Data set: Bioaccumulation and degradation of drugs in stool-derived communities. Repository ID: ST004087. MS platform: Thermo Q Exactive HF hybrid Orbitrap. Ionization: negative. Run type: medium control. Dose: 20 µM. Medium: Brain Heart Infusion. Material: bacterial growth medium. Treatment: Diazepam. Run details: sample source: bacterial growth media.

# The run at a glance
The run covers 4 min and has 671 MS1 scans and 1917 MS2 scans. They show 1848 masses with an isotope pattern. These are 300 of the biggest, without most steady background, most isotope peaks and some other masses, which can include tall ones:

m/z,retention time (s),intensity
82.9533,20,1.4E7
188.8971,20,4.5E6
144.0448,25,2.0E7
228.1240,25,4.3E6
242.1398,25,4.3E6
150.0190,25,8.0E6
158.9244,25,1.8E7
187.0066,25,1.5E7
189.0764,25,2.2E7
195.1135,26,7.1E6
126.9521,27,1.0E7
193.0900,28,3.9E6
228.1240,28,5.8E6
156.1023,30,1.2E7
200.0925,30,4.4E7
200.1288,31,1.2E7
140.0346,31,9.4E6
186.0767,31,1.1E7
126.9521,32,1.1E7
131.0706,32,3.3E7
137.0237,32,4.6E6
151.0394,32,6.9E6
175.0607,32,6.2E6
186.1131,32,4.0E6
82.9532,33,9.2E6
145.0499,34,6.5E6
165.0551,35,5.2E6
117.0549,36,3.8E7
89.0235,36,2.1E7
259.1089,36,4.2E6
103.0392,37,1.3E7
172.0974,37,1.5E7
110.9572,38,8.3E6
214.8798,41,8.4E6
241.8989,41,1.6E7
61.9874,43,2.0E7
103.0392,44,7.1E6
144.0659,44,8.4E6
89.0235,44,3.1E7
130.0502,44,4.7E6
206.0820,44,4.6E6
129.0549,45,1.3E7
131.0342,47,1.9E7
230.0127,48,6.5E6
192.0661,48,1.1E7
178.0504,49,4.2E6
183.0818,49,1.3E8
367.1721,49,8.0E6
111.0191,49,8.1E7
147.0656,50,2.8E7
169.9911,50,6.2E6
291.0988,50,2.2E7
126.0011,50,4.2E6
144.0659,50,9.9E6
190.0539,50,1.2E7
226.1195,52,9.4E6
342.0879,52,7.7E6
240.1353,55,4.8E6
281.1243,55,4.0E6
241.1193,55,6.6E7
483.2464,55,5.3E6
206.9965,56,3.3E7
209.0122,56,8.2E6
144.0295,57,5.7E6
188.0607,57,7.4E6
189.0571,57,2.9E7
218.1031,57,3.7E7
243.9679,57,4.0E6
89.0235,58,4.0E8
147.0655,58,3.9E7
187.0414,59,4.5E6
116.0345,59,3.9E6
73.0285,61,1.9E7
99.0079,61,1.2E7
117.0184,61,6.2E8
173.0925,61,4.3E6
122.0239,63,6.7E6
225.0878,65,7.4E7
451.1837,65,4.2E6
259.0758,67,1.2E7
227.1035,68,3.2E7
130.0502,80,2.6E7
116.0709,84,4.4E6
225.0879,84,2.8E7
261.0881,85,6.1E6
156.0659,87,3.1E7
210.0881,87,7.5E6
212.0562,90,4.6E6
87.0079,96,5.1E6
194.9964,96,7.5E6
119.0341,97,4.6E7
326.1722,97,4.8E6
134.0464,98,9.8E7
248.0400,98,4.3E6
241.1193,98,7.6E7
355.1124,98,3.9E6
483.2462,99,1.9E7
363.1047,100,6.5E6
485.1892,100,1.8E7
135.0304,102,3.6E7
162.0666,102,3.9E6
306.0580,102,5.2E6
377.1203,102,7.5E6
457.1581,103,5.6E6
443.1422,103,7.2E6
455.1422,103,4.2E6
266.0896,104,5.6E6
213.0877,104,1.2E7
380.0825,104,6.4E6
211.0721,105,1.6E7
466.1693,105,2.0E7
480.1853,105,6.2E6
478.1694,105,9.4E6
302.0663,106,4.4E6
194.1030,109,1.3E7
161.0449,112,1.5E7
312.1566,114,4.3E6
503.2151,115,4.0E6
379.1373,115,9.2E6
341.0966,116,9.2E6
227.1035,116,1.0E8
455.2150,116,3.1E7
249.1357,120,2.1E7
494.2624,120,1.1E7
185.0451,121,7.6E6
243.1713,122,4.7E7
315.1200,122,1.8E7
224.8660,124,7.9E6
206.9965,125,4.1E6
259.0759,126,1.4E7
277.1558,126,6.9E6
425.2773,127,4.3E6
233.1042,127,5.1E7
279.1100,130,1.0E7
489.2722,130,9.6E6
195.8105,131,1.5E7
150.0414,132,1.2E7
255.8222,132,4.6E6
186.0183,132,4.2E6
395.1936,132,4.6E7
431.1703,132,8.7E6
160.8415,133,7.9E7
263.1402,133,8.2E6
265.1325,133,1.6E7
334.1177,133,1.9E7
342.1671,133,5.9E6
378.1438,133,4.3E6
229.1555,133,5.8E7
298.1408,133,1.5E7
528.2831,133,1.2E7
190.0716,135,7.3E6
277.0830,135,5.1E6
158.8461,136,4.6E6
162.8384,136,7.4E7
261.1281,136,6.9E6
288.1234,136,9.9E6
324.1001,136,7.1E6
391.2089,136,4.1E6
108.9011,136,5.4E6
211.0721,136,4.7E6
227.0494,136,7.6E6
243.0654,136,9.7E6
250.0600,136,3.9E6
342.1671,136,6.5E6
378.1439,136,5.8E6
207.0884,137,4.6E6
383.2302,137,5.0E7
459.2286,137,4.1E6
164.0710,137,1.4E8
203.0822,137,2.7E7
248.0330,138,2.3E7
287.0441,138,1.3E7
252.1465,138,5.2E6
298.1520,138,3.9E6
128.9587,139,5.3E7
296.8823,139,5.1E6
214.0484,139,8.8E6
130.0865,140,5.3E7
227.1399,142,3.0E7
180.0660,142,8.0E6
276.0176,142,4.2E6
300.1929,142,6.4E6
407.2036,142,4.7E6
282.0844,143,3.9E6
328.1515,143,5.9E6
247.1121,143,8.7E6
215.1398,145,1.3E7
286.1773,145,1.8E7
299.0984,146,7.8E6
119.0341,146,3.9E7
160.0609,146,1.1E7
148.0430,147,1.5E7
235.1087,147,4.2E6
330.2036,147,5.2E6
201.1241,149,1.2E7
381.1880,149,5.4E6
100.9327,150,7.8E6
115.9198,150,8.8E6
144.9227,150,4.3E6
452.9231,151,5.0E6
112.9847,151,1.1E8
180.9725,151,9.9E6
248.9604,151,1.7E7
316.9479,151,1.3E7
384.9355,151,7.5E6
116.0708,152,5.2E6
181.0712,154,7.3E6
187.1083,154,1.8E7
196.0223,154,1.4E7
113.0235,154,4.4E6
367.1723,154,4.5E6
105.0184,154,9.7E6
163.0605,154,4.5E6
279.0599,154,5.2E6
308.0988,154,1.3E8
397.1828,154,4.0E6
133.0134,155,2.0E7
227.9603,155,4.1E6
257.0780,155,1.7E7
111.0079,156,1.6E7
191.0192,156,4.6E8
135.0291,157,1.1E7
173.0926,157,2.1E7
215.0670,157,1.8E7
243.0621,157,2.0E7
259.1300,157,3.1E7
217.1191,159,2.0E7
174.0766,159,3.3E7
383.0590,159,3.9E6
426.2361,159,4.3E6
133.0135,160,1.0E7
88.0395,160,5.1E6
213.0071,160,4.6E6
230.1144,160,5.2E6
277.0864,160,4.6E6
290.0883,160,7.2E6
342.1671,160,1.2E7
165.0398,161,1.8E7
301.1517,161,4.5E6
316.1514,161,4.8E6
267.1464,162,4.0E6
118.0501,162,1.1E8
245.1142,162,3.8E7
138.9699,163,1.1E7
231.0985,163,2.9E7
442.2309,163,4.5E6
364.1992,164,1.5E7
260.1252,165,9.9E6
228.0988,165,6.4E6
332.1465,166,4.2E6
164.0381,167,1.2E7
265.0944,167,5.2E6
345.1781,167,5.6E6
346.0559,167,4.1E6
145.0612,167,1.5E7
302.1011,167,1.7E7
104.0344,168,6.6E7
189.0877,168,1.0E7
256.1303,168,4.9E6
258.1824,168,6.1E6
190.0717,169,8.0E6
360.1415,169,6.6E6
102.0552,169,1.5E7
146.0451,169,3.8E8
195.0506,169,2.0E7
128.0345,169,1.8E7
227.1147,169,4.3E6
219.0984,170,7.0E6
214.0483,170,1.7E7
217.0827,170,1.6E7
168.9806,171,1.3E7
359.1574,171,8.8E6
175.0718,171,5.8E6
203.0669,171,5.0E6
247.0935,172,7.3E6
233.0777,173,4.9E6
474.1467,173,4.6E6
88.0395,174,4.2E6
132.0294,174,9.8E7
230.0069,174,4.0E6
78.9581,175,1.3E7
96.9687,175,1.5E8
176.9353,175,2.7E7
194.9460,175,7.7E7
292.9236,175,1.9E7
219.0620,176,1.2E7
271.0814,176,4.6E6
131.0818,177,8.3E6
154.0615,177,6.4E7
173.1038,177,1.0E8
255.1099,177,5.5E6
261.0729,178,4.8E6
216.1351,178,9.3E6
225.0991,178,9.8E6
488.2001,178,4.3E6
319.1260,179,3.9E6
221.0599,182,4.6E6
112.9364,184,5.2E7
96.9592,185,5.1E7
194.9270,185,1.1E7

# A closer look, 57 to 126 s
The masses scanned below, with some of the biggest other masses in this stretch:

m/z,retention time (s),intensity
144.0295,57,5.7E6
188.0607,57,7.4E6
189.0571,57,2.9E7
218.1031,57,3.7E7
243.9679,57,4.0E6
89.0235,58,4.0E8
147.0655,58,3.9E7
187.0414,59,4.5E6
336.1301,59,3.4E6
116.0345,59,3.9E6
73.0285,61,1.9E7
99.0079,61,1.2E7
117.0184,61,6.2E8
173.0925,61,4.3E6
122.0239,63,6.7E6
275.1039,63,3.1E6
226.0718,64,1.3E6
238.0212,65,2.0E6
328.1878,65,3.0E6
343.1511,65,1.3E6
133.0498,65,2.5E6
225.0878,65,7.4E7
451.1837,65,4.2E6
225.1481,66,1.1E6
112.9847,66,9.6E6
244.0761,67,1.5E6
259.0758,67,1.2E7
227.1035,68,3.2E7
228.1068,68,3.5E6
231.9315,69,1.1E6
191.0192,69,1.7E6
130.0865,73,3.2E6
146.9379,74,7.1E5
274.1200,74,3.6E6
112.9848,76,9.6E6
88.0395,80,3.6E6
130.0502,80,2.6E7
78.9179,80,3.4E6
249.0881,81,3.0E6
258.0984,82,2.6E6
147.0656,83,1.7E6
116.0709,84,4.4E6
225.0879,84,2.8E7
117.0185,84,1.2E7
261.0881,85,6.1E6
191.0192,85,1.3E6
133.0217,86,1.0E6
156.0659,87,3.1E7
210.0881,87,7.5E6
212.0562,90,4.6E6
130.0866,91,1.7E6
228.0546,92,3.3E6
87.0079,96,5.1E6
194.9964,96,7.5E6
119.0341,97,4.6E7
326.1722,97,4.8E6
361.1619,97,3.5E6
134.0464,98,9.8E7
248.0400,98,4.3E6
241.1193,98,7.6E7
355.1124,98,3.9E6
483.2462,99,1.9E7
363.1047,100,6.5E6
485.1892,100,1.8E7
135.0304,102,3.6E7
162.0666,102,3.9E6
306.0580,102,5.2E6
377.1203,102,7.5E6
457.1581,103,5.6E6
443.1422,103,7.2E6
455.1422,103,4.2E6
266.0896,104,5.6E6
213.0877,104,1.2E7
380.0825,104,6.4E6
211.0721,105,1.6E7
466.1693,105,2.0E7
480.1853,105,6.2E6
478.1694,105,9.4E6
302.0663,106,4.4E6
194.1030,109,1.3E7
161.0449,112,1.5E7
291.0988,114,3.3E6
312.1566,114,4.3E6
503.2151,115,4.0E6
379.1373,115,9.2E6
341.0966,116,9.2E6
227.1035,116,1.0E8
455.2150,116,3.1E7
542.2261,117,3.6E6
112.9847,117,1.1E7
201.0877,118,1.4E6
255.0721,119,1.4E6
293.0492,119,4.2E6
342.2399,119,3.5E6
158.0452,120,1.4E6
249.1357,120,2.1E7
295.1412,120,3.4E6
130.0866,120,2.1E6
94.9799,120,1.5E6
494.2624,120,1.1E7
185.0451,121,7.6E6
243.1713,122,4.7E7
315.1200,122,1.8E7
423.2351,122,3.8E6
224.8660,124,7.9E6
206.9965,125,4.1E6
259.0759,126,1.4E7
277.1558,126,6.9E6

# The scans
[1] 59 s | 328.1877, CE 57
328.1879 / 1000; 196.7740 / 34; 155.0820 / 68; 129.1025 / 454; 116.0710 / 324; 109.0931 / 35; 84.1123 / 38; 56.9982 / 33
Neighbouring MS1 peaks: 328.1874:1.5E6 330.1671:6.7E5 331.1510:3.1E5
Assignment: Ion formula C15H26N3O5-; adduct and structure open.
Annotated peaks: 56.9982 C2HO2-; 116.0710 C5H10NO2-; 129.1025 C6H13N2O-; 155.0820 C7H11N2O2-; 328.1879 C15H26N3O5- precursor

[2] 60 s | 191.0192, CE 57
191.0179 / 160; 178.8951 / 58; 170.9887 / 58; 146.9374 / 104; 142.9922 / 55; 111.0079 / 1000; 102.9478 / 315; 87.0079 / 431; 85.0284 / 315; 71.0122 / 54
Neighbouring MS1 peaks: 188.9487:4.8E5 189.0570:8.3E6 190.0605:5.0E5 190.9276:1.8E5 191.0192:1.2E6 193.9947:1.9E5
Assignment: Putatively Citric acid (C6H8O7, [M-H]-): O=C(O)CC(O)(CC(=O)O)C(=O)O.
Annotated peaks: 85.0284 C4H5O2-; 87.0079 C3H3O3-; 111.0079 C5H3O3- (loss of CH4O4); 191.0179 C6H7O7- precursor

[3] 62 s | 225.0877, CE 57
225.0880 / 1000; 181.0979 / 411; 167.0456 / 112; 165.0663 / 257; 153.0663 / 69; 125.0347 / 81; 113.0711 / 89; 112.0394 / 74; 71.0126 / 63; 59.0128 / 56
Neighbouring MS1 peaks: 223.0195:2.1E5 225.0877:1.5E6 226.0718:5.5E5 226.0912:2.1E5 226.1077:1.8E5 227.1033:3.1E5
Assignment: Ion formula C10H13N2O4-; adduct and structure open. Class: Carboxylic acids and derivatives.
Annotated peaks: 59.0128 C2H3O2-; 71.0126 C3H3O2-; 112.0394 C5H6NO2-; 113.0711 C5H9N2O-; 125.0347 C5H5N2O2-; 153.0663 C7H9N2O2- (loss of C3H4O2); 165.0663 C8H9N2O2- (loss of C2H4O2); 167.0456 C7H7N2O3- (loss of C3H6O); 181.0979 C9H13N2O2- (loss of CO2); 225.0880 C10H13N2O4- precursor

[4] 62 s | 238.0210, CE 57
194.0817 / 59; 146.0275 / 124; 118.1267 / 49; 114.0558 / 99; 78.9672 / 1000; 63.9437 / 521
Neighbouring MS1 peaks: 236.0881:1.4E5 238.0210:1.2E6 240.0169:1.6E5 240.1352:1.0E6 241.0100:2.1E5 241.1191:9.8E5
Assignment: C7H12NO4S2-; most likely C7H13NO4S2 as [M-H]-. No structure assigned.
Annotated peaks: 78.9672 CH3S2-; 114.0558 C5H8NO2-; 146.0275 C5H8NO2S- (loss of C2H4O2S)
Structure candidates for C7H13NO4S2 [M-H]-, most likely first: 0.08 CSSCC(NC(=O)C(C)O)C(=O)O (in silico); 0.07 CSSCC(NC(C)C(=O)O)C(=O)O (in silico); 0.85 other

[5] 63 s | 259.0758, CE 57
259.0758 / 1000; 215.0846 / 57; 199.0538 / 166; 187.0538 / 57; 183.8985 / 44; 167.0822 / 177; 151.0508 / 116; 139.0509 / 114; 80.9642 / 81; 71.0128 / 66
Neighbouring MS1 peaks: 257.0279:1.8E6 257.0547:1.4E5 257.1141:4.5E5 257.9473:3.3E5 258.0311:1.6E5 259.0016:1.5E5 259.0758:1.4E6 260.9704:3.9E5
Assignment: Ion formula C10H15N2O4S-; adduct and structure open. Class: Carboximidic acids and derivatives.
Annotated peaks: 71.0128 C3H3O2-; 80.9642 HO3S-; 139.0509 C6H7N2O2-; 151.0508 C7H7N2O2-; 167.0822 C8H11N2O2- (loss of C2H4O2S); 187.0538 C7H11N2O2S- (loss of C3H4O2); 199.0538 C8H11N2O2S- (loss of C2H4O2); 215.0846 C9H15N2O2S- (loss of CO2); 259.0758 C10H15N2O4S- precursor

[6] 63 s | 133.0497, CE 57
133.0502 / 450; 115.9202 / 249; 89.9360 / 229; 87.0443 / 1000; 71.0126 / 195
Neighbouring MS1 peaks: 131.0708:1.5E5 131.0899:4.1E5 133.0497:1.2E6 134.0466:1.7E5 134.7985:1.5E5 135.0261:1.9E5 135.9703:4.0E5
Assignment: Ion formula probably C5H9O4-.
Annotated peaks: 71.0126 C3H3O2- (loss of C2H6O2); 87.0443 C4H7O2- (loss of CH2O2); 133.0502 C5H9O4- precursor

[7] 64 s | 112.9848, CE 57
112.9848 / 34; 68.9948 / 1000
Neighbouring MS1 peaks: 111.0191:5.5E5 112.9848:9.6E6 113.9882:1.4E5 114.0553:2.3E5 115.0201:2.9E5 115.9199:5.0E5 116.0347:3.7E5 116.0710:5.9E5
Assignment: [M-H]- of C2HF3O2, probably Trifluoroacetic acid, O=C(O)C(F)(F)F. Class: Carboxylic acids and derivatives. This scan alone may not settle the call.
Annotated peaks: 68.9948 CF3- (loss of CO2); 112.9848 C2F3O2- precursor
Structure candidates for C2HF3O2 [M-H]-, most likely first: 0.76 Trifluoroacetic acid, O=C(O)C(F)(F)F; 0.24 other

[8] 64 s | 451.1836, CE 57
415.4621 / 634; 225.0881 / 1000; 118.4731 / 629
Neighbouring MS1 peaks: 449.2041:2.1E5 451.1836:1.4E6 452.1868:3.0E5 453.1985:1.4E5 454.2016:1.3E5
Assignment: Ion formula C20H27N4O8-; adduct and structure open. This ion alone may not settle the call. Much of the strong signal is not assigned to this ion.

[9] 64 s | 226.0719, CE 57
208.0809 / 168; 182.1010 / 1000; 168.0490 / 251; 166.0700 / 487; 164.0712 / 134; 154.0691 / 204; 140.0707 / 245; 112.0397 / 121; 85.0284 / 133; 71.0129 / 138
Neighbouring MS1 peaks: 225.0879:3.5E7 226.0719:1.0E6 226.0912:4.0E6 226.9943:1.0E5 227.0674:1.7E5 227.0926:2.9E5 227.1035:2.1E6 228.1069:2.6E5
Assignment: Ion formula C10H12NO5-; adduct and structure open. This ion alone may not settle the call. The spectrum may be mixed.

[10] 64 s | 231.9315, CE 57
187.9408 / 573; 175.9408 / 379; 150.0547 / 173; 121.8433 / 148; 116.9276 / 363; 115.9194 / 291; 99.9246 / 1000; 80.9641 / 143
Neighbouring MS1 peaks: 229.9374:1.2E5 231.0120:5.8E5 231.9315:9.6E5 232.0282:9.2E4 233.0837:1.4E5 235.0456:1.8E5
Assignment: Likely inorganic or metal-containing ion.

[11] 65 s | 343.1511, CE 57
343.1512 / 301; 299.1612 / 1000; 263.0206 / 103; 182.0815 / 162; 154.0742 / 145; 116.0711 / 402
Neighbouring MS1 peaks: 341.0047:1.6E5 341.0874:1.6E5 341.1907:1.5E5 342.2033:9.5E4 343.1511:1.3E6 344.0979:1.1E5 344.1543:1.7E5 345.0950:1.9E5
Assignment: Ion formula probably C15H23N2O7-.
Annotated peaks: 116.0711 C5H10NO2-; 182.0815 C9H12NO3-; 299.1612 C14H23N2O5- (loss of CO2); 343.1512 C15H23N2O7- precursor

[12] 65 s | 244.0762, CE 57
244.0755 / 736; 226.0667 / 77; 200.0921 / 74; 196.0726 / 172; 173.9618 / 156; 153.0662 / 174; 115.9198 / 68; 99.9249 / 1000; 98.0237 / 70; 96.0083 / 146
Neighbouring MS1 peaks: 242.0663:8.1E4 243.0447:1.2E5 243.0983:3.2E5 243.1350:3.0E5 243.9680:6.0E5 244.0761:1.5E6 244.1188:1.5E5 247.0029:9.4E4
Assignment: C9H14N3O3S-; most likely C9H15N3O3S as [M-H]-. No structure assigned.

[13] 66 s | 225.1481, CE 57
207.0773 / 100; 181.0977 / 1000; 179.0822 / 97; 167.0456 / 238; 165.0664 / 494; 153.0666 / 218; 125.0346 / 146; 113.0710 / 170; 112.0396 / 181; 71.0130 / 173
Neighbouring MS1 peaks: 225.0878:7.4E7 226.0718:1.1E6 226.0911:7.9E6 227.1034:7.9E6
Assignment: Low-mass fragments fit 71.0130 C3H3O2-. The spectrum may be mixed.

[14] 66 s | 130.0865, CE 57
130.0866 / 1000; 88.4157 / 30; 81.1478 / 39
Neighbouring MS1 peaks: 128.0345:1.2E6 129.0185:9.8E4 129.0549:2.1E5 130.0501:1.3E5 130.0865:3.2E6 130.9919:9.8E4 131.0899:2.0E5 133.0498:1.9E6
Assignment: Ion formula C6H12NO2-; adduct and structure open. May be an in-source fragment.

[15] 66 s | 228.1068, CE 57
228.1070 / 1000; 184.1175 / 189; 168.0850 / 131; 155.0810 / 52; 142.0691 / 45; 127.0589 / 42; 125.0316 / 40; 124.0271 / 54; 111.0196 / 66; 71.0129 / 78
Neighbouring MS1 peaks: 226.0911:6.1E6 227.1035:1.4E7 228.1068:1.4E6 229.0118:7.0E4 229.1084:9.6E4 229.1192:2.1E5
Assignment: Ion formula probably C10H15N2O4-. The selected precursor is its M+1 isotope peak.

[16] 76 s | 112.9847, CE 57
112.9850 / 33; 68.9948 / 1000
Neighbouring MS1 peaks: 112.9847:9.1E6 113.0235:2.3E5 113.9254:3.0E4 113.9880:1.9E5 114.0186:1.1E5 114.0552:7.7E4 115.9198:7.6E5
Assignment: [M-H]- of C2HF3O2, probably Trifluoroacetic acid, O=C(O)C(F)(F)F. Class: Carboxylic acids and derivatives. This scan alone may not settle the call.
Annotated peaks: 68.9948 CF3- (loss of CO2); 112.9850 C2F3O2- precursor
Structure candidates for C2HF3O2 [M-H]-, most likely first: 0.77 Trifluoroacetic acid, O=C(O)C(F)(F)F; 0.23 other

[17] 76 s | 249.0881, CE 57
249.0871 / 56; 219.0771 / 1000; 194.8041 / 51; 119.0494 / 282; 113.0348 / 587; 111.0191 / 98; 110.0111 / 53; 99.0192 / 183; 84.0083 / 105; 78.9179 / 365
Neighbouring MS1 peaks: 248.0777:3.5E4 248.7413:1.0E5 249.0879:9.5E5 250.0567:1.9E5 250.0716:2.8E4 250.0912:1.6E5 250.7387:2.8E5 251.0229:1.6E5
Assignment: Likely Cyclo-(D-seryl-tyrosyl), O=C1NC(Cc2ccc(O)cc2)C(=O)NC1CO or a close isomer (C12H14N2O4, [M-H]-).
Annotated peaks: 84.0083 C3H2NO2-; 99.0192 C3H3N2O2-; 111.0191 C4H3N2O2-; 113.0348 C4H5N2O2-; 119.0494 C8H7O-; 219.0771 C11H11N2O3- (loss of CH2O); 249.0871 C12H13N2O4- precursor

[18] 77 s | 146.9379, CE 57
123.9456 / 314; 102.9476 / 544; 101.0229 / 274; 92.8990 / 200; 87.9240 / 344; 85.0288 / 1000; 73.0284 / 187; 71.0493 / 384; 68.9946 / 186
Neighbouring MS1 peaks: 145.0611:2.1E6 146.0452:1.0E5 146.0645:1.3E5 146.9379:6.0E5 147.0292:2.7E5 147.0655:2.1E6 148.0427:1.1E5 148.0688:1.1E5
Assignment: Reads as iron adduct ion (FeC2H3O4-). This scan alone may not settle the call. The spectrum may be mixed.

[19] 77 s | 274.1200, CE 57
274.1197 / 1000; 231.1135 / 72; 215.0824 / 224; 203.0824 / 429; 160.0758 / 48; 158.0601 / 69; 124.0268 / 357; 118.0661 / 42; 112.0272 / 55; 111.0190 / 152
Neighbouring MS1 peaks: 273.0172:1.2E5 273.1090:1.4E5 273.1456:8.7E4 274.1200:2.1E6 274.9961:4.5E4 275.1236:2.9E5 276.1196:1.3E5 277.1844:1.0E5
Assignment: Likely Cyclo(S-Phe-S-Gln), NC(=O)CCC1NC(=O)C(Cc2ccccc2)NC1=O or a close isomer (C14H17N3O3, [M-H]-). Class: Carboxylic acids and derivatives.
Annotated peaks: 111.0190 C4H3N2O2-; 118.0661 C8H8N-; 158.0601 C10H8NO-; 160.0758 C10H10NO-; 203.0824 C11H11N2O2- (loss of C3H5NO); 215.0824 C12H11N2O2- (loss of C2H5NO); 231.1135 C13H15N2O2- (loss of HNCO); 274.1197 C14H16N3O3- precursor

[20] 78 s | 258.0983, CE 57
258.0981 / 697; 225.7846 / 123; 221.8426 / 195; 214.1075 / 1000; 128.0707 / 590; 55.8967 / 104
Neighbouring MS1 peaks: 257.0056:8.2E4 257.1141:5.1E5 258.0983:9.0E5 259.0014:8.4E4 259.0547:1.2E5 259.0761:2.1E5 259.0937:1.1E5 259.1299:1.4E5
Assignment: Ion formula probably C11H16NO6-.
Annotated peaks: 128.0707 C6H10NO2-; 214.1075 C10H16NO4- (loss of CO2); 258.0981 C11H16NO6- precursor
Structure candidates for C11H17NO6 [M-H]-, most likely first: 0.05 2-(oxane-2-carbonylamino)pentanedioic acid, O=C(O)CCC(NC(=O)C1CCCCO1)C(=O)O; 0.04 O=C(O)CCC(C(=O)O)N1CCCCC1C(=O)O (in silico); 0.04 2-[(2-methyloxolane-2-carbonyl)amino]pentanedioic acid, CC1(C(=O)NC(CCC(=O)O)C(=O)O)CCCO1; 0.87 other

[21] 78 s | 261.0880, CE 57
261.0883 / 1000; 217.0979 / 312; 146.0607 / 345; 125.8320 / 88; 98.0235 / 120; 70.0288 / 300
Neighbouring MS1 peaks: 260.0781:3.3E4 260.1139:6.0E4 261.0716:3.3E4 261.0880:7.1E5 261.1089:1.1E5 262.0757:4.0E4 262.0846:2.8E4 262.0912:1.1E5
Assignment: [M-H]- of C13H14N2O4; a weak lead is O=C(O)CC1NC(=O)C(Cc2ccccc2)NC1=O or something close to it. Class: Carboxylic acids and derivatives.
Annotated peaks: 70.0288 C3H4NO-; 98.0235 C4H4NO2-; 146.0607 C9H8NO-; 217.0979 C12H13N2O2- (loss of CO2); 261.0883 C13H13N2O4- precursor

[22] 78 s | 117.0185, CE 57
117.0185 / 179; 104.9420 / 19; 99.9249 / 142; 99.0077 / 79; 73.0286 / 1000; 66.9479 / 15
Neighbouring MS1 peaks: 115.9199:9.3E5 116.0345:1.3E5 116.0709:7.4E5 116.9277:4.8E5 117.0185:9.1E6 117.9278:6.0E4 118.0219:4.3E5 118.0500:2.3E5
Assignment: [M-H]- of C4H6O4, probably Succinic acid, O=C(O)CCC(=O)O.
Annotated peaks: 73.0286 C3H5O2- (loss of CO2); 99.0077 C4H3O3- (loss of H2O); 117.0185 C4H5O4- precursor
Structure candidates for C4H6O4 [M-H]-, most likely first: 0.75 Succinic acid, O=C(O)CCC(=O)O; 0.25 other

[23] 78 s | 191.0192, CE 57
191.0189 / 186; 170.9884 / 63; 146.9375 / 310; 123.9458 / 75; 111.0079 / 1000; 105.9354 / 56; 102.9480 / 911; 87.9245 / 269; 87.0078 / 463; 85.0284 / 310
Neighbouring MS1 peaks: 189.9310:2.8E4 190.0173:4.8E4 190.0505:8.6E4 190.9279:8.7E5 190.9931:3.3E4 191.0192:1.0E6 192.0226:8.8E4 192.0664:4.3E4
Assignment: [M-H]- of C6H8O7, probably Citric acid, O=C(O)CC(O)(CC(=O)O)C(=O)O. Class: Carboxylic acids and derivatives.
Annotated peaks: 85.0284 C4H5O2-; 87.0078 C3H3O3-; 111.0079 C5H3O3- (loss of CH4O4); 191.0189 C6H7O7- precursor
Structure candidates for C6H8O7 [M-H]-, most likely first: 0.87 Citric acid, O=C(O)CC(O)(CC(=O)O)C(=O)O; 0.13 other

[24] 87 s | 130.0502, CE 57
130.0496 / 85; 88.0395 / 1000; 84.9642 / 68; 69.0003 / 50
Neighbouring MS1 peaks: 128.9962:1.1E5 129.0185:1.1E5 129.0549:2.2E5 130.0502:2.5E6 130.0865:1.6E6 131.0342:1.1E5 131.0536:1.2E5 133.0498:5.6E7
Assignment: C5H8NO3-; most likely C5H9NO3 as [M-H]-. No structure assigned.
Annotated peaks: 88.0395 C3H6NO2- (loss of C2H2O); 130.0496 C5H8NO3- precursor
Structure candidates for C5H9NO3 [M-H]-, most likely first: 0.41 N-acetylalanine, CC(=O)NC(C)C(=O)O; 0.18 2-(1-hydroxyethenylamino)propanoic acid, C=C(O)NC(C)C(=O)O; 0.06 N-Acetyl-beta-alanine, CC(=O)NCCC(=O)O; 0.35 other

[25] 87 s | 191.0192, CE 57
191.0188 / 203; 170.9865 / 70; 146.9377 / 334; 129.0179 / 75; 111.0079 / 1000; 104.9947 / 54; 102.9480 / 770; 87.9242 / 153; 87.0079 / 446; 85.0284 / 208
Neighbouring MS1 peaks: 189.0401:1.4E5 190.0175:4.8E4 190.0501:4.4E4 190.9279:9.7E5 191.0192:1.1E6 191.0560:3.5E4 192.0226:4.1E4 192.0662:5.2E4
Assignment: [M-H]- of C6H8O7, probably Citric acid, O=C(O)CC(O)(CC(=O)O)C(=O)O.
Annotated peaks: 85.0284 C4H5O2-; 87.0079 C3H3O3-; 111.0079 C5H3O3- (loss of CH4O4); 129.0179 C5H5O4- (loss of CH2O3); 191.0188 C6H7O7- precursor
Structure candidates for C6H8O7 [M-H]-, most likely first: 0.88 Citric acid, O=C(O)CC(O)(CC(=O)O)C(=O)O; 0.12 other

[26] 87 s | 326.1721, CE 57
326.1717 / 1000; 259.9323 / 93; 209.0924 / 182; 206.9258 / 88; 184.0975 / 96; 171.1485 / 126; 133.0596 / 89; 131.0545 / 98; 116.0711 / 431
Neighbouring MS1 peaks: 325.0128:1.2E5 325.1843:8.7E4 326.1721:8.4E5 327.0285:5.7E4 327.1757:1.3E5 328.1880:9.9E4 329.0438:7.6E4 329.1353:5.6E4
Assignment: C15H24N3O5-; most likely C15H25N3O5 as [M-H]-. No structure assigned. This scan alone may not settle the call.
Annotated peaks: 116.0711 C5H10NO2-; 133.0596 C4H9N2O3-; 171.1485 C9H19N2O-; 184.0975 C9H14NO3-; 209.0924 C10H13N2O3-; 326.1717 C15H24N3O5- precursor
Structure candidates for C15H25N3O5 [M-H]-, most likely first: 0.17 CC(C)C(NC(=O)C(NC(=O)C1CCC(=O)N1)C(C)C)C(=O)O (in silico); 0.83 other

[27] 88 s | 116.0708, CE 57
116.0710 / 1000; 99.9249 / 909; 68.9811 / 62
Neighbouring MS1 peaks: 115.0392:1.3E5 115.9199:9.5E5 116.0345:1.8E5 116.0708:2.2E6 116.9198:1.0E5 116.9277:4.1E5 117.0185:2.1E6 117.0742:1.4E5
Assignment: Ion formula C5H10NO2-; adduct and structure open. This scan alone may not settle the call.

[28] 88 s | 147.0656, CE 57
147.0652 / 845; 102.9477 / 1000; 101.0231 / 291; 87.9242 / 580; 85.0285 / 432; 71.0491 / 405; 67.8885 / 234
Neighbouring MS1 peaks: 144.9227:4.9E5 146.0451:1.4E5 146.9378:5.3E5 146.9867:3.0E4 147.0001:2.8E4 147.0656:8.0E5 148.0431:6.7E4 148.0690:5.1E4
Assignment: Ion formula probably C6H11O4-.

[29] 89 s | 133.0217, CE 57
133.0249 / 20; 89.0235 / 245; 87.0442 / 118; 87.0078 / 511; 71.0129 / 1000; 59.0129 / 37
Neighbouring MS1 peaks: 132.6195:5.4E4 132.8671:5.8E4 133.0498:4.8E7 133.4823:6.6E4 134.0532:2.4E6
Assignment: Unknown. The spectrum may be mixed.

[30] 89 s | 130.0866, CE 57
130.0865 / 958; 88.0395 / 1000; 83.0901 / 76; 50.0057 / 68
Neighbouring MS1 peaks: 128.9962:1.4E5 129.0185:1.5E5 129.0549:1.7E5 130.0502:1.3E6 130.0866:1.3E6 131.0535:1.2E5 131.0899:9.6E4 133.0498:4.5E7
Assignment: C6H12NO2-; most likely C6H13NO2 as [M-H]-. No structure assigned. The spectrum may be mixed.
Annotated peaks: 88.0395 C3H6NO2- (loss of C3H6); 130.0865 C6H12NO2- precursor

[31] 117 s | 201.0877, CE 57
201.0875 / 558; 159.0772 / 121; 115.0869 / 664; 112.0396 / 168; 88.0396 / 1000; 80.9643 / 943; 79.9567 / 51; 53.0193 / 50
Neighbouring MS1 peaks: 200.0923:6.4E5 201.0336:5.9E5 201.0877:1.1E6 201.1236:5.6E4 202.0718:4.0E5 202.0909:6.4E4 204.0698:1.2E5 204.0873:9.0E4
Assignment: Likely 2-[[(2S)-2-acetamidopropanoyl]amino]propanoic acid, CC(=O)NC(C)C(=O)NC(C)C(=O)O or a close isomer (C8H14N2O4, [M-H]-). Class: Carboxylic acids and derivatives.
Annotated peaks: 88.0396 C3H6NO2-; 112.0396 C5H6NO2- (loss of C3H7NO2); 115.0869 C5H11N2O- (loss of C3H2O3); 159.0772 C6H11N2O3- (loss of C2H2O); 201.0875 C8H13N2O4- precursor

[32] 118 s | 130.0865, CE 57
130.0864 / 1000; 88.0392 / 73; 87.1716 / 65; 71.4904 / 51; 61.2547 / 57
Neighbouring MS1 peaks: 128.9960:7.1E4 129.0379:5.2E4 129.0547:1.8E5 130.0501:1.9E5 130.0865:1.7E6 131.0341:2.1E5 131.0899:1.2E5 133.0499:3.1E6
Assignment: Ion formula C6H12NO2-; adduct and structure open. This scan alone may not settle the call.

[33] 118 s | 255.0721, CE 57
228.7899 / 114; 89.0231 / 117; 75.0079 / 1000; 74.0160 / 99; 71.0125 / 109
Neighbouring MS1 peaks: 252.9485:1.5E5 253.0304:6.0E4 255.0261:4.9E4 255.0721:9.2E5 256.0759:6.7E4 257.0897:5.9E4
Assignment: Ion formula probably C8H15O9-.
Annotated peaks: 71.0125 C3H3O2-; 75.0079 C2H3O3-; 89.0231 C3H5O3-
Structure candidates for C8H16O9 [M-H]-, most likely first: 0.26 2,3,4,5,6,7,8-heptahydroxyoctanoic acid, O=C(O)C(O)C(O)C(O)C(O)C(O)C(O)CO; 0.74 other

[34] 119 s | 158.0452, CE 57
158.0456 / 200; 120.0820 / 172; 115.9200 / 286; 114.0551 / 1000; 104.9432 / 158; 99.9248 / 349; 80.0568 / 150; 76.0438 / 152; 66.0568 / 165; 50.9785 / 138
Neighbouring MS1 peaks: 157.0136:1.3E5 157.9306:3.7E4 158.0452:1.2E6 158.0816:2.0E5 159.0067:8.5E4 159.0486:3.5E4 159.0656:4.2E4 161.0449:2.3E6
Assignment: Ion formula C6H8NO4-; adduct and structure open. This scan alone may not settle the call.

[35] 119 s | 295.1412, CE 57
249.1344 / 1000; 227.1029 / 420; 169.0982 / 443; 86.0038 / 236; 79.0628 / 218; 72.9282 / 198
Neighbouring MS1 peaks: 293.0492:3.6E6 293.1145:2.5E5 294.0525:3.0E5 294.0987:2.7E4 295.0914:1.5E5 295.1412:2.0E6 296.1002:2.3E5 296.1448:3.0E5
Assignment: Ion formula probably C13H19N4O4-.
Annotated peaks: 169.0982 C8H13N2O2-; 227.1029 C10H15N2O4- (loss of C3H4N2); 249.1344 C12H17N4O2- (loss of CH2O2)

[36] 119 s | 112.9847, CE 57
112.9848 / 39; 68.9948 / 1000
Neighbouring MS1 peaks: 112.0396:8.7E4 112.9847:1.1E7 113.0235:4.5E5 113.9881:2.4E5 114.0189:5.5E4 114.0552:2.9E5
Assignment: [M-H]- of C2HF3O2, probably Trifluoroacetic acid, O=C(O)C(F)(F)F. Class: Carboxylic acids and derivatives. This scan alone may not settle the call.
Annotated peaks: 68.9948 CF3- (loss of CO2); 112.9848 C2F3O2- precursor
Structure candidates for C2HF3O2 [M-H]-, most likely first: 0.77 Trifluoroacetic acid, O=C(O)C(F)(F)F; 0.23 other

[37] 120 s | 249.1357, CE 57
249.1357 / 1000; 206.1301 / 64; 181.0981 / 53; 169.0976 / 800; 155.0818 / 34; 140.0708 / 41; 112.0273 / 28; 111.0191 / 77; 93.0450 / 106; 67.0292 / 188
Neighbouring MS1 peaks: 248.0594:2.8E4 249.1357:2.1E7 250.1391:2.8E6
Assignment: [M-H]- of C12H18N4O2; a weak lead is Cyclo(histidyl-leucyl), CC(C)CC1NC(=O)C(Cc2cnc[nH]2)NC1=O or something close to it. Class: Carboxylic acids and derivatives.
Annotated peaks: 67.0292 C3H3N2-; 93.0450 C5H5N2-; 111.0191 C4H3N2O2-; 140.0708 C7H10NO2-; 155.0818 C7H11N2O2- (loss of C5H6N2); 169.0976 C8H13N2O2- (loss of C4H4N2); 181.0981 C9H13N2O2- (loss of C3H4N2); 249.1357 C12H17N4O2- precursor

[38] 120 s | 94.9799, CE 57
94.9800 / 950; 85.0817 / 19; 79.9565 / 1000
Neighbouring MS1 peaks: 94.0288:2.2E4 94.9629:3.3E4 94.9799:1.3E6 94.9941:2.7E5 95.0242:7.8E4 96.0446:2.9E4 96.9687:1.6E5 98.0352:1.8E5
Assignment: CH3O3S-; most likely CH4O3S as [M-H]-. No structure assigned. This scan alone may not settle the call.
Structure candidates for CH4O3S [M-H]-, most likely first: 0.19 Methanesulfonic acid, CS(=O)(=O)O; 0.05 methanesulfinoperoxoic acid, CS(=O)OO; 0.76 other

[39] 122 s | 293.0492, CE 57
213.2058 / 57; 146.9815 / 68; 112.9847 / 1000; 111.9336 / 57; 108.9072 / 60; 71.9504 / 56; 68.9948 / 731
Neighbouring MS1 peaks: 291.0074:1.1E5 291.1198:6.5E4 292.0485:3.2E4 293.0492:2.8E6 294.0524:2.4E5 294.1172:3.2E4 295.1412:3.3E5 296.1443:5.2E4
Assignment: Likely inorganic or metal-containing ion.

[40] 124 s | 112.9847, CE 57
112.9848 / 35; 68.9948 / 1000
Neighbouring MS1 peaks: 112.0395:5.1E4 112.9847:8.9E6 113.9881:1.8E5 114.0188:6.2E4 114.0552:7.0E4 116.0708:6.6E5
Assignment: [M-H]- of C2HF3O2, probably Trifluoroacetic acid, O=C(O)C(F)(F)F. Class: Carboxylic acids and derivatives. This scan alone may not settle the call.
Annotated peaks: 68.9948 CF3- (loss of CO2); 112.9848 C2F3O2- precursor
Structure candidates for C2HF3O2 [M-H]-, most likely first: 0.77 Trifluoroacetic acid, O=C(O)C(F)(F)F; 0.23 other

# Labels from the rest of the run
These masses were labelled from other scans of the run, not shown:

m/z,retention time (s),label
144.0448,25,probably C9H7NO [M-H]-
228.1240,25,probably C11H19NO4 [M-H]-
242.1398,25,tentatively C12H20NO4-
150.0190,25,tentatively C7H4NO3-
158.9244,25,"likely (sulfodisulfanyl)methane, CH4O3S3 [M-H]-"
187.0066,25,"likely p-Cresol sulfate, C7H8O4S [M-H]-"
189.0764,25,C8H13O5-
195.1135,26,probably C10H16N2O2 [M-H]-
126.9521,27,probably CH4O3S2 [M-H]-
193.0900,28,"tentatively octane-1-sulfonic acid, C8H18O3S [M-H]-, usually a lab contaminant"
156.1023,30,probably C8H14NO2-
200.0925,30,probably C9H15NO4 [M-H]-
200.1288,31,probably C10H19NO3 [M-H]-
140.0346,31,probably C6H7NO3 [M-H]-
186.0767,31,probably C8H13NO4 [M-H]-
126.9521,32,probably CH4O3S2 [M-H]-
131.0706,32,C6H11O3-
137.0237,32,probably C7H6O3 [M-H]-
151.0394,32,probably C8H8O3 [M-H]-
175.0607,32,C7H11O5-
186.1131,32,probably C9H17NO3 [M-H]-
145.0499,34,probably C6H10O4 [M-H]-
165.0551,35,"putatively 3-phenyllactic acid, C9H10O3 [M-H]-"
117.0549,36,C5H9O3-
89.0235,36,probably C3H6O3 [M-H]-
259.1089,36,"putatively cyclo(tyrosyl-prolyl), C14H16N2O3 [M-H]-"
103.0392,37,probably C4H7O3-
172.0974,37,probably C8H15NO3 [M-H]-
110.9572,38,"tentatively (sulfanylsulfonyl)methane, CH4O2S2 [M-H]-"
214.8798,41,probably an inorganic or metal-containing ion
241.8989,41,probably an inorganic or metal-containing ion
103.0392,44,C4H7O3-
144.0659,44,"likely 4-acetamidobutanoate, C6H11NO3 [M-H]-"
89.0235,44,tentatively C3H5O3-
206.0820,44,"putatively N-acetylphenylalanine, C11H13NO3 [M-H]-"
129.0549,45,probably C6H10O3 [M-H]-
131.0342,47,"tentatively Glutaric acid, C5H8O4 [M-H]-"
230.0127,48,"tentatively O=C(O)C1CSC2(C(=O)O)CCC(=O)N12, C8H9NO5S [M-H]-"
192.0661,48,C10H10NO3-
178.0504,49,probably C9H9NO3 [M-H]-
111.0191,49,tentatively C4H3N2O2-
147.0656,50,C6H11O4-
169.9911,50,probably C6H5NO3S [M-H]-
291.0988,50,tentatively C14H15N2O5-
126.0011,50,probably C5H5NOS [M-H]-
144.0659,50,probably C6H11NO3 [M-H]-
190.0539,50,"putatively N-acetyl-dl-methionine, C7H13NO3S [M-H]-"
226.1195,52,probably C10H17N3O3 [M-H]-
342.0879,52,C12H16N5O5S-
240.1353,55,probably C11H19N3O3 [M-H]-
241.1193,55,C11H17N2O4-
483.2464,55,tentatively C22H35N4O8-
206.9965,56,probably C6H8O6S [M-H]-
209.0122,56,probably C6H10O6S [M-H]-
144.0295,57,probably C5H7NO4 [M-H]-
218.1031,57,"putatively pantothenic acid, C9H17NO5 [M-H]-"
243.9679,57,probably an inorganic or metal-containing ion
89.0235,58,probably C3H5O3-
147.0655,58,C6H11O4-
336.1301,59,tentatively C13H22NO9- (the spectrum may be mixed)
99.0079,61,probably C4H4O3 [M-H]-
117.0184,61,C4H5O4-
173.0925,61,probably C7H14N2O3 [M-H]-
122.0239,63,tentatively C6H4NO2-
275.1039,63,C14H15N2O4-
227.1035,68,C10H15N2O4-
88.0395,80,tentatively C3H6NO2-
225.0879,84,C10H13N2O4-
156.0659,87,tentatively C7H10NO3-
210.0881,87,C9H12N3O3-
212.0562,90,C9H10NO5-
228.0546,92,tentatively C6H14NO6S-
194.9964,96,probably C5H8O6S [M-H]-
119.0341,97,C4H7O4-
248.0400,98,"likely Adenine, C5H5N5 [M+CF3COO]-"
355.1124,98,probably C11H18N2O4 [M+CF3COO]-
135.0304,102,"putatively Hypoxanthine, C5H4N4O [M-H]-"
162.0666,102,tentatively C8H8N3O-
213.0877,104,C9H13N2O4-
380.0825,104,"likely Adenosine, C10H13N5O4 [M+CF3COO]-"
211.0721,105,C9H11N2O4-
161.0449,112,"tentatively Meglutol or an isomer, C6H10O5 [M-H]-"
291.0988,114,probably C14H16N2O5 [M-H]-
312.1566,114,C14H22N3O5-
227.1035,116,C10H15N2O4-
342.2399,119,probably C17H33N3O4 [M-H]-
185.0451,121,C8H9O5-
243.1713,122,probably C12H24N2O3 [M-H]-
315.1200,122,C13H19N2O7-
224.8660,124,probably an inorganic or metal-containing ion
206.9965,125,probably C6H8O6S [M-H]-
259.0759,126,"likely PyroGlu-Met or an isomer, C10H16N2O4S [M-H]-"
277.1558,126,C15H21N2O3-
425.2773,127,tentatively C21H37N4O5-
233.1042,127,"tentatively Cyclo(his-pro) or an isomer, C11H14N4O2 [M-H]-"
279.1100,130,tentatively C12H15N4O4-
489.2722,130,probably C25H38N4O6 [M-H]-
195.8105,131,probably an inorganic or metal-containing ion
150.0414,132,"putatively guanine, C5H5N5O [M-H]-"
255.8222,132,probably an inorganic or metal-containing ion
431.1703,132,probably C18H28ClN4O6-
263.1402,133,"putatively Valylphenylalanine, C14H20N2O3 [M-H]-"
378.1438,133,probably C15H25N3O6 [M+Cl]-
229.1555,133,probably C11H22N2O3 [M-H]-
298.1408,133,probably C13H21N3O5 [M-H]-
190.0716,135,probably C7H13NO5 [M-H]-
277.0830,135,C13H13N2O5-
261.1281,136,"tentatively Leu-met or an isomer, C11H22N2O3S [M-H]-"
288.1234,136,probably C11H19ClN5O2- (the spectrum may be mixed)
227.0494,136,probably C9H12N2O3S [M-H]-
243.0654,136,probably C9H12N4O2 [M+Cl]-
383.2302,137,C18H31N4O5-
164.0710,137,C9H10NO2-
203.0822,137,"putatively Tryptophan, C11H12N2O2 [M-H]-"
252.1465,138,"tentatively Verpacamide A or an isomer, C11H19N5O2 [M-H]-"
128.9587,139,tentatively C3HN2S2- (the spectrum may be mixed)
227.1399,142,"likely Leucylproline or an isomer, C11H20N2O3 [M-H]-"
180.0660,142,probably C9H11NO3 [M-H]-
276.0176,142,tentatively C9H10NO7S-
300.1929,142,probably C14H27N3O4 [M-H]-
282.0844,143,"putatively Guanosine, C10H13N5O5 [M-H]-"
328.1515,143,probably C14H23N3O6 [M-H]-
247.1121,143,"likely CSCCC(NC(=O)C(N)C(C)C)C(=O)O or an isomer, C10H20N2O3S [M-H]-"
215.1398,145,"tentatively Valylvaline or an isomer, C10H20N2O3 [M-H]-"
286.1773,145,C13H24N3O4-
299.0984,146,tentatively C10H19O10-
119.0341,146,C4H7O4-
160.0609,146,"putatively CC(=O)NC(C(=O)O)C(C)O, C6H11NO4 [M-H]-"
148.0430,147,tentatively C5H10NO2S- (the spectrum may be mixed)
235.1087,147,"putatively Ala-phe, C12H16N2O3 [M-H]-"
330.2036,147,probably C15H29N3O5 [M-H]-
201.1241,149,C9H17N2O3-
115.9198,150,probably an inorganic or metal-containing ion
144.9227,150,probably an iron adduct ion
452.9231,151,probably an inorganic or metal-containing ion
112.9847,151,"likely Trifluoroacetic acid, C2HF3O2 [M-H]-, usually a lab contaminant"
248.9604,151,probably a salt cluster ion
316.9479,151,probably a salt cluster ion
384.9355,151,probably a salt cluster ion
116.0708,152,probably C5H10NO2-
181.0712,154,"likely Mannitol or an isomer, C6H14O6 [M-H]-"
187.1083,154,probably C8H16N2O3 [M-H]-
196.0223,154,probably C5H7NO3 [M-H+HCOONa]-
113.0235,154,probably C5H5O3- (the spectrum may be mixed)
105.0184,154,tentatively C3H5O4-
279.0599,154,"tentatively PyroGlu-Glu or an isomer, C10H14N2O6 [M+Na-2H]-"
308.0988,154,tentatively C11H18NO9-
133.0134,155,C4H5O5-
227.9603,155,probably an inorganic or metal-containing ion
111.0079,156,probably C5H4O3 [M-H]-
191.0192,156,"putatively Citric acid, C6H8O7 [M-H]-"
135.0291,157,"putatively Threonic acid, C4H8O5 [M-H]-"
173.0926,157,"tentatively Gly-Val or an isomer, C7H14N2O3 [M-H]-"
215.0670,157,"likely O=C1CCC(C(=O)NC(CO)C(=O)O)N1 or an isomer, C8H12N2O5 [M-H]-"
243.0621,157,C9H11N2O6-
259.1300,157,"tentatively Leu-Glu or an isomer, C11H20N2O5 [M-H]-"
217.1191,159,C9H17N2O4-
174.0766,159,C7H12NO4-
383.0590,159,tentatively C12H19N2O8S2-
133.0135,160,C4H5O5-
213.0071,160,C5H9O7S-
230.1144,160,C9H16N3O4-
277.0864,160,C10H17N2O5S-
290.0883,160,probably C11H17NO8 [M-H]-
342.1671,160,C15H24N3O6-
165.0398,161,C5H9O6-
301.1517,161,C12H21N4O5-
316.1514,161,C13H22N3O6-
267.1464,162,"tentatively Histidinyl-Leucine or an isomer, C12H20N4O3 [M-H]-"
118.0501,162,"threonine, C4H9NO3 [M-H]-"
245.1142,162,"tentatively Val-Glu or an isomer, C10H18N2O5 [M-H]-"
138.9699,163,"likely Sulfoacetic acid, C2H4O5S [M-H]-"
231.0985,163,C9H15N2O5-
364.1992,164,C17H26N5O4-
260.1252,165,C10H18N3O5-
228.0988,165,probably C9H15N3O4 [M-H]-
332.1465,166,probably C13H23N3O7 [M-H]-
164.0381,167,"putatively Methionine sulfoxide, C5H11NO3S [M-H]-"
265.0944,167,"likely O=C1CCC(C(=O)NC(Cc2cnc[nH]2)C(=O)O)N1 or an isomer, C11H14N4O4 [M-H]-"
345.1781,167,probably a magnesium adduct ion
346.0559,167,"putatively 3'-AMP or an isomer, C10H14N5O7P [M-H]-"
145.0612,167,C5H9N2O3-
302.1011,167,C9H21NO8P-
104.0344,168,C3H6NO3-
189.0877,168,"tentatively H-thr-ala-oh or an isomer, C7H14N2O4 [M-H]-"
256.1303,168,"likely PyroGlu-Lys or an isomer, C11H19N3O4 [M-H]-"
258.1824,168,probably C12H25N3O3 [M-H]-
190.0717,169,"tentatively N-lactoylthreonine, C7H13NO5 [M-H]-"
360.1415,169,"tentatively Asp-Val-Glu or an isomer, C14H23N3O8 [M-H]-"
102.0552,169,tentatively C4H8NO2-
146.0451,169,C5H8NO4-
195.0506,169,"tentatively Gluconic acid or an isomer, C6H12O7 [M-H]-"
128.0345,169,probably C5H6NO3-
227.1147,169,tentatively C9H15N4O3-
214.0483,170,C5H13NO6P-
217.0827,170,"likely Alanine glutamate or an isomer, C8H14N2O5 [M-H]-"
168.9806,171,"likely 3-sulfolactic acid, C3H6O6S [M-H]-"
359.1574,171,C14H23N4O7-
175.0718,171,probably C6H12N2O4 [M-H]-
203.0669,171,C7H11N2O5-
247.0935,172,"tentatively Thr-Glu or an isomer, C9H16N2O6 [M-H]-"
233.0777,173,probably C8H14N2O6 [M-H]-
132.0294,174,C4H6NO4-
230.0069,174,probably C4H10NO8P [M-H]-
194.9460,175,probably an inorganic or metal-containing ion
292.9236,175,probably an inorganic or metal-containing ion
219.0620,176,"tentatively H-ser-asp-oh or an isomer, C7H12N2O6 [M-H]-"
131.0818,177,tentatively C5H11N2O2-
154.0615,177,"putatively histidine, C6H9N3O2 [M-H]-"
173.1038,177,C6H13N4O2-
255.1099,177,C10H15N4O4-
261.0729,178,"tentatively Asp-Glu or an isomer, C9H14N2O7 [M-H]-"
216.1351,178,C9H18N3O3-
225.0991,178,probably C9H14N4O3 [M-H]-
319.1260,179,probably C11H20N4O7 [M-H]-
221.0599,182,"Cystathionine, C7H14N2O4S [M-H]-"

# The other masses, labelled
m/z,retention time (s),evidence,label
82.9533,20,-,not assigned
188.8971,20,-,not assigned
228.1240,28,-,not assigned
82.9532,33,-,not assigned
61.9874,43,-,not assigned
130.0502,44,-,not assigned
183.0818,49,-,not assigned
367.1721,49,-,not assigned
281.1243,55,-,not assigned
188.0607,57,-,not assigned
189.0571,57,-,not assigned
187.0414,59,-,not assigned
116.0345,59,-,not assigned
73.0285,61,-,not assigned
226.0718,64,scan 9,probably C10H12NO5- (the spectrum may be mixed)
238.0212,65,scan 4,probably C7H13NO4S2 [M-H]-
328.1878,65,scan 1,C15H26N3O5-
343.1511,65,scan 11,tentatively C15H23N2O7-
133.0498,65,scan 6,tentatively C5H9O4-
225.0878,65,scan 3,C10H13N2O4-
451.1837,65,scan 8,probably C20H27N4O8- (the spectrum may be mixed)
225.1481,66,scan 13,not assigned
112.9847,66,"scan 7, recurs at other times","likely Trifluoroacetic acid, C2HF3O2 [M-H]-, usually a lab contaminant (perhaps background, or a peak's tail)"
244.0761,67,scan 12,probably C9H15N3O3S [M-H]-
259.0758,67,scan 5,C10H15N2O4S-
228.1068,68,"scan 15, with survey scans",probably an isotope peak of 227.1035
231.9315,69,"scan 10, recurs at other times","probably an inorganic or metal-containing ion (perhaps background, or a peak's tail)"
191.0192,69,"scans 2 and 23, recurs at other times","putatively Citric acid, C6H8O7 [M-H]- (perhaps background, or a peak's tail)"
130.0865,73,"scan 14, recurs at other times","probably C6H12NO2- (perhaps background, or a peak's tail)"
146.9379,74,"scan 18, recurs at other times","probably an iron adduct ion (perhaps background, or a peak's tail)"
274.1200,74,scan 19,"likely Cyclo(S-Phe-S-Gln) or an isomer, C14H17N3O3 [M-H]-"
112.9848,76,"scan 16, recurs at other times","likely Trifluoroacetic acid, C2HF3O2 [M-H]-, usually a lab contaminant (perhaps background, or a peak's tail)"
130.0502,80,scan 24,probably C5H9NO3 [M-H]-
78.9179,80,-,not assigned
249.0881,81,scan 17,"likely Cyclo-(D-seryl-tyrosyl) or an isomer, C12H14N2O4 [M-H]-"
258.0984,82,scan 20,tentatively C11H16NO6-
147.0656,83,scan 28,tentatively C6H11O4-
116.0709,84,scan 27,probably C5H10NO2-
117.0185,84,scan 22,"likely Succinic acid, C4H6O4 [M-H]-"
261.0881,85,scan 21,"tentatively O=C(O)CC1NC(=O)C(Cc2ccccc2)NC1=O or an isomer, C13H14N2O4 [M-H]-"
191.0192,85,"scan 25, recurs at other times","likely Citric acid, C6H8O7 [M-H]- (perhaps background, or a peak's tail)"
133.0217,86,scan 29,not assigned
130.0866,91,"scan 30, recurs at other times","probably C6H13NO2 [M-H]- (the spectrum may be mixed) (perhaps background, or a peak's tail)"
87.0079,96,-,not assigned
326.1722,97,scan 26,probably C15H25N3O5 [M-H]-
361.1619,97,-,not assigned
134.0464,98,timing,probably [M-H]- of the molecule that gives 248.0400 (likely Adenine)
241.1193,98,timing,probably [M-H]- of the molecule that gives 355.1124 (C11H18N2O4)
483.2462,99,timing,probably [2M-H]- of the molecule that gives 355.1124 (C11H18N2O4)
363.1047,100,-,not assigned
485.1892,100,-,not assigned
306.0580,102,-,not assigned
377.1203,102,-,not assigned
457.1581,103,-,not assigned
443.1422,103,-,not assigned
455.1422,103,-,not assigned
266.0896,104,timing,probably [M-H]- of the molecule that gives 380.0825 (likely Adenosine)
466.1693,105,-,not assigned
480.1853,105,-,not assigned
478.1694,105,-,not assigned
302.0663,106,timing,probably [M+Cl]- of the molecule that gives 380.0825 (likely Adenosine)
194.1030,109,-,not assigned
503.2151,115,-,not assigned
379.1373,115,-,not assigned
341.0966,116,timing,probably [M+CF3COO]- of the molecule that gives 227.1035 (C10H16N2O4)
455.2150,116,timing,probably [2M-H]- of the molecule that gives 227.1035 (C10H16N2O4)
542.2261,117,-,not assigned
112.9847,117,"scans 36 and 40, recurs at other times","likely Trifluoroacetic acid, C2HF3O2 [M-H]-, usually a lab contaminant (perhaps background, or a peak's tail)"
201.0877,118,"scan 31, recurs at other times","likely 2-[[(2S)-2-acetamidopropanoyl]amino]propanoic acid or an isomer, C8H14N2O4 [M-H]- (perhaps background, or a peak's tail)"
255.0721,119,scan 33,tentatively C8H15O9-
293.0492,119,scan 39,probably an inorganic or metal-containing ion
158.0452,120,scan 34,probably C6H8NO4-
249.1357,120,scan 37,"tentatively Cyclo(histidyl-leucyl) or an isomer, C12H18N4O2 [M-H]-"
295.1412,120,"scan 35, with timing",probably [M+HCOO]- of the molecule that gives 249.1357 (tentatively Cyclo(histidyl-leucyl) or an isomer)
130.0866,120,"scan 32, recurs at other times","probably C6H12NO2- (perhaps background, or a peak's tail)"
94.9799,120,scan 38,probably CH4O3S [M-H]-
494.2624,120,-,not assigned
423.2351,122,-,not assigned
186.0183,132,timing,probably [M+Cl]- of the molecule that gives 150.0414 (putatively guanine)
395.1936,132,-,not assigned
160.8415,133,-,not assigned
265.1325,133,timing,probably [M+Cl]- of the molecule that gives 229.1555 (C11H22N2O3)
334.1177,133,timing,probably [M+Cl]- of the molecule that gives 298.1408 (C13H21N3O5)
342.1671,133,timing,probably [M-H]- of the molecule that gives 378.1438 (C15H25N3O6)
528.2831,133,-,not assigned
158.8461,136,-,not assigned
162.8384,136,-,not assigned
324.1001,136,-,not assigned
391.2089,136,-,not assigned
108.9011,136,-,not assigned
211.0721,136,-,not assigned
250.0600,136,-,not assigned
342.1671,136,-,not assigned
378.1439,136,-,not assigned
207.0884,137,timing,probably [M-H]- of the molecule that gives 243.0654 (C9H12N4O2)
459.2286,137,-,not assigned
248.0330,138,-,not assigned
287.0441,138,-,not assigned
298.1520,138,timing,probably [M+HCOO]- of the molecule that gives 252.1465 (tentatively Verpacamide A or an isomer)
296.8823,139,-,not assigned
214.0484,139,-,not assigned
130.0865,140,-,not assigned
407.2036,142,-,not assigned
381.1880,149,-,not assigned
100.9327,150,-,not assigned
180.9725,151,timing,"probably [M-H+HCOONa]- of the molecule that gives 112.9847 (likely Trifluoroacetic acid), usually a lab contaminant"
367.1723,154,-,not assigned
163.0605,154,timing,probably [M-H-H2O]- of the molecule that gives 181.0712 (likely Mannitol or an isomer)
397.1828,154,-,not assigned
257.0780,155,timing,probably [M-H]- of the molecule that gives 279.0599 (tentatively PyroGlu-Glu or an isomer)
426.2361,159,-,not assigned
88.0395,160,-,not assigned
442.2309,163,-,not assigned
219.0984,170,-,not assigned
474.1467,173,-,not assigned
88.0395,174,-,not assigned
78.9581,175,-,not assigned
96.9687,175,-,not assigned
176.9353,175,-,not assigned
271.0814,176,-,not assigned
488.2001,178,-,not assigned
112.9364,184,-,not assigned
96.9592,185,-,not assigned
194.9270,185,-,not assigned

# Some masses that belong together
- At 98 s, 2 masses probably come from one molecule, likely Adenine (C5H5N5): 248.0400 [M+CF3COO]- and 134.0464 [M-H]-.
- At 98 s, 3 masses probably come from one molecule, C11H18N2O4: 355.1124 [M+CF3COO]-, 241.1193 [M-H]- and 483.2462 [2M-H]-.
- At 104 s, 3 masses probably come from one molecule, likely Adenosine (C10H13N5O4): 380.0825 [M+CF3COO]-, 266.0896 [M-H]- and 302.0663 [M+Cl]-.
- At 116 s, 3 masses probably come from one molecule, C10H16N2O4: 227.1035 [M-H]-, 341.0966 [M+CF3COO]- and 455.2150 [2M-H]-.
- At 120 s, 2 masses probably come from one molecule, tentatively Cyclo(histidyl-leucyl) or an isomer (C12H18N4O2): 249.1357 [M-H]- and 295.1412 [M+HCOO]-.
- At 132 s, 2 masses probably come from one molecule, putatively guanine (C5H5N5O): 150.0414 [M-H]- and 186.0183 [M+Cl]-.
- At 133 s, 2 masses probably come from one molecule, C15H25N3O6: 378.1438 [M+Cl]- and 342.1671 [M-H]-.
- At 133 s, 2 masses probably come from one molecule, C11H22N2O3: 229.1555 [M-H]- and 265.1325 [M+Cl]-.
- At 133 s, 2 masses probably come from one molecule, C13H21N3O5: 298.1408 [M-H]- and 334.1177 [M+Cl]-.
- At 136 s, 2 masses probably come from one molecule, C9H12N4O2: 243.0654 [M+Cl]- and 207.0884 [M-H]-.
- At 138 s, 2 masses probably come from one molecule, tentatively Verpacamide A or an isomer (C11H19N5O2): 252.1465 [M-H]- and 298.1520 [M+HCOO]-.
- At 151 s, 2 masses probably come from one molecule, likely Trifluoroacetic acid (C2HF3O2), usually a lab contaminant: 112.9847 [M-H]- and 180.9725 [M-H+HCOONa]-.
- At 154 s, 2 masses probably come from one molecule, likely Mannitol or an isomer (C6H14O6): 181.0712 [M-H]- and 163.0605 [M-H-H2O]-.
- At 154 s, 2 masses probably come from one molecule, tentatively PyroGlu-Glu or an isomer (C10H14N2O6): 279.0599 [M+Na-2H]- and 257.0780 [M-H]-.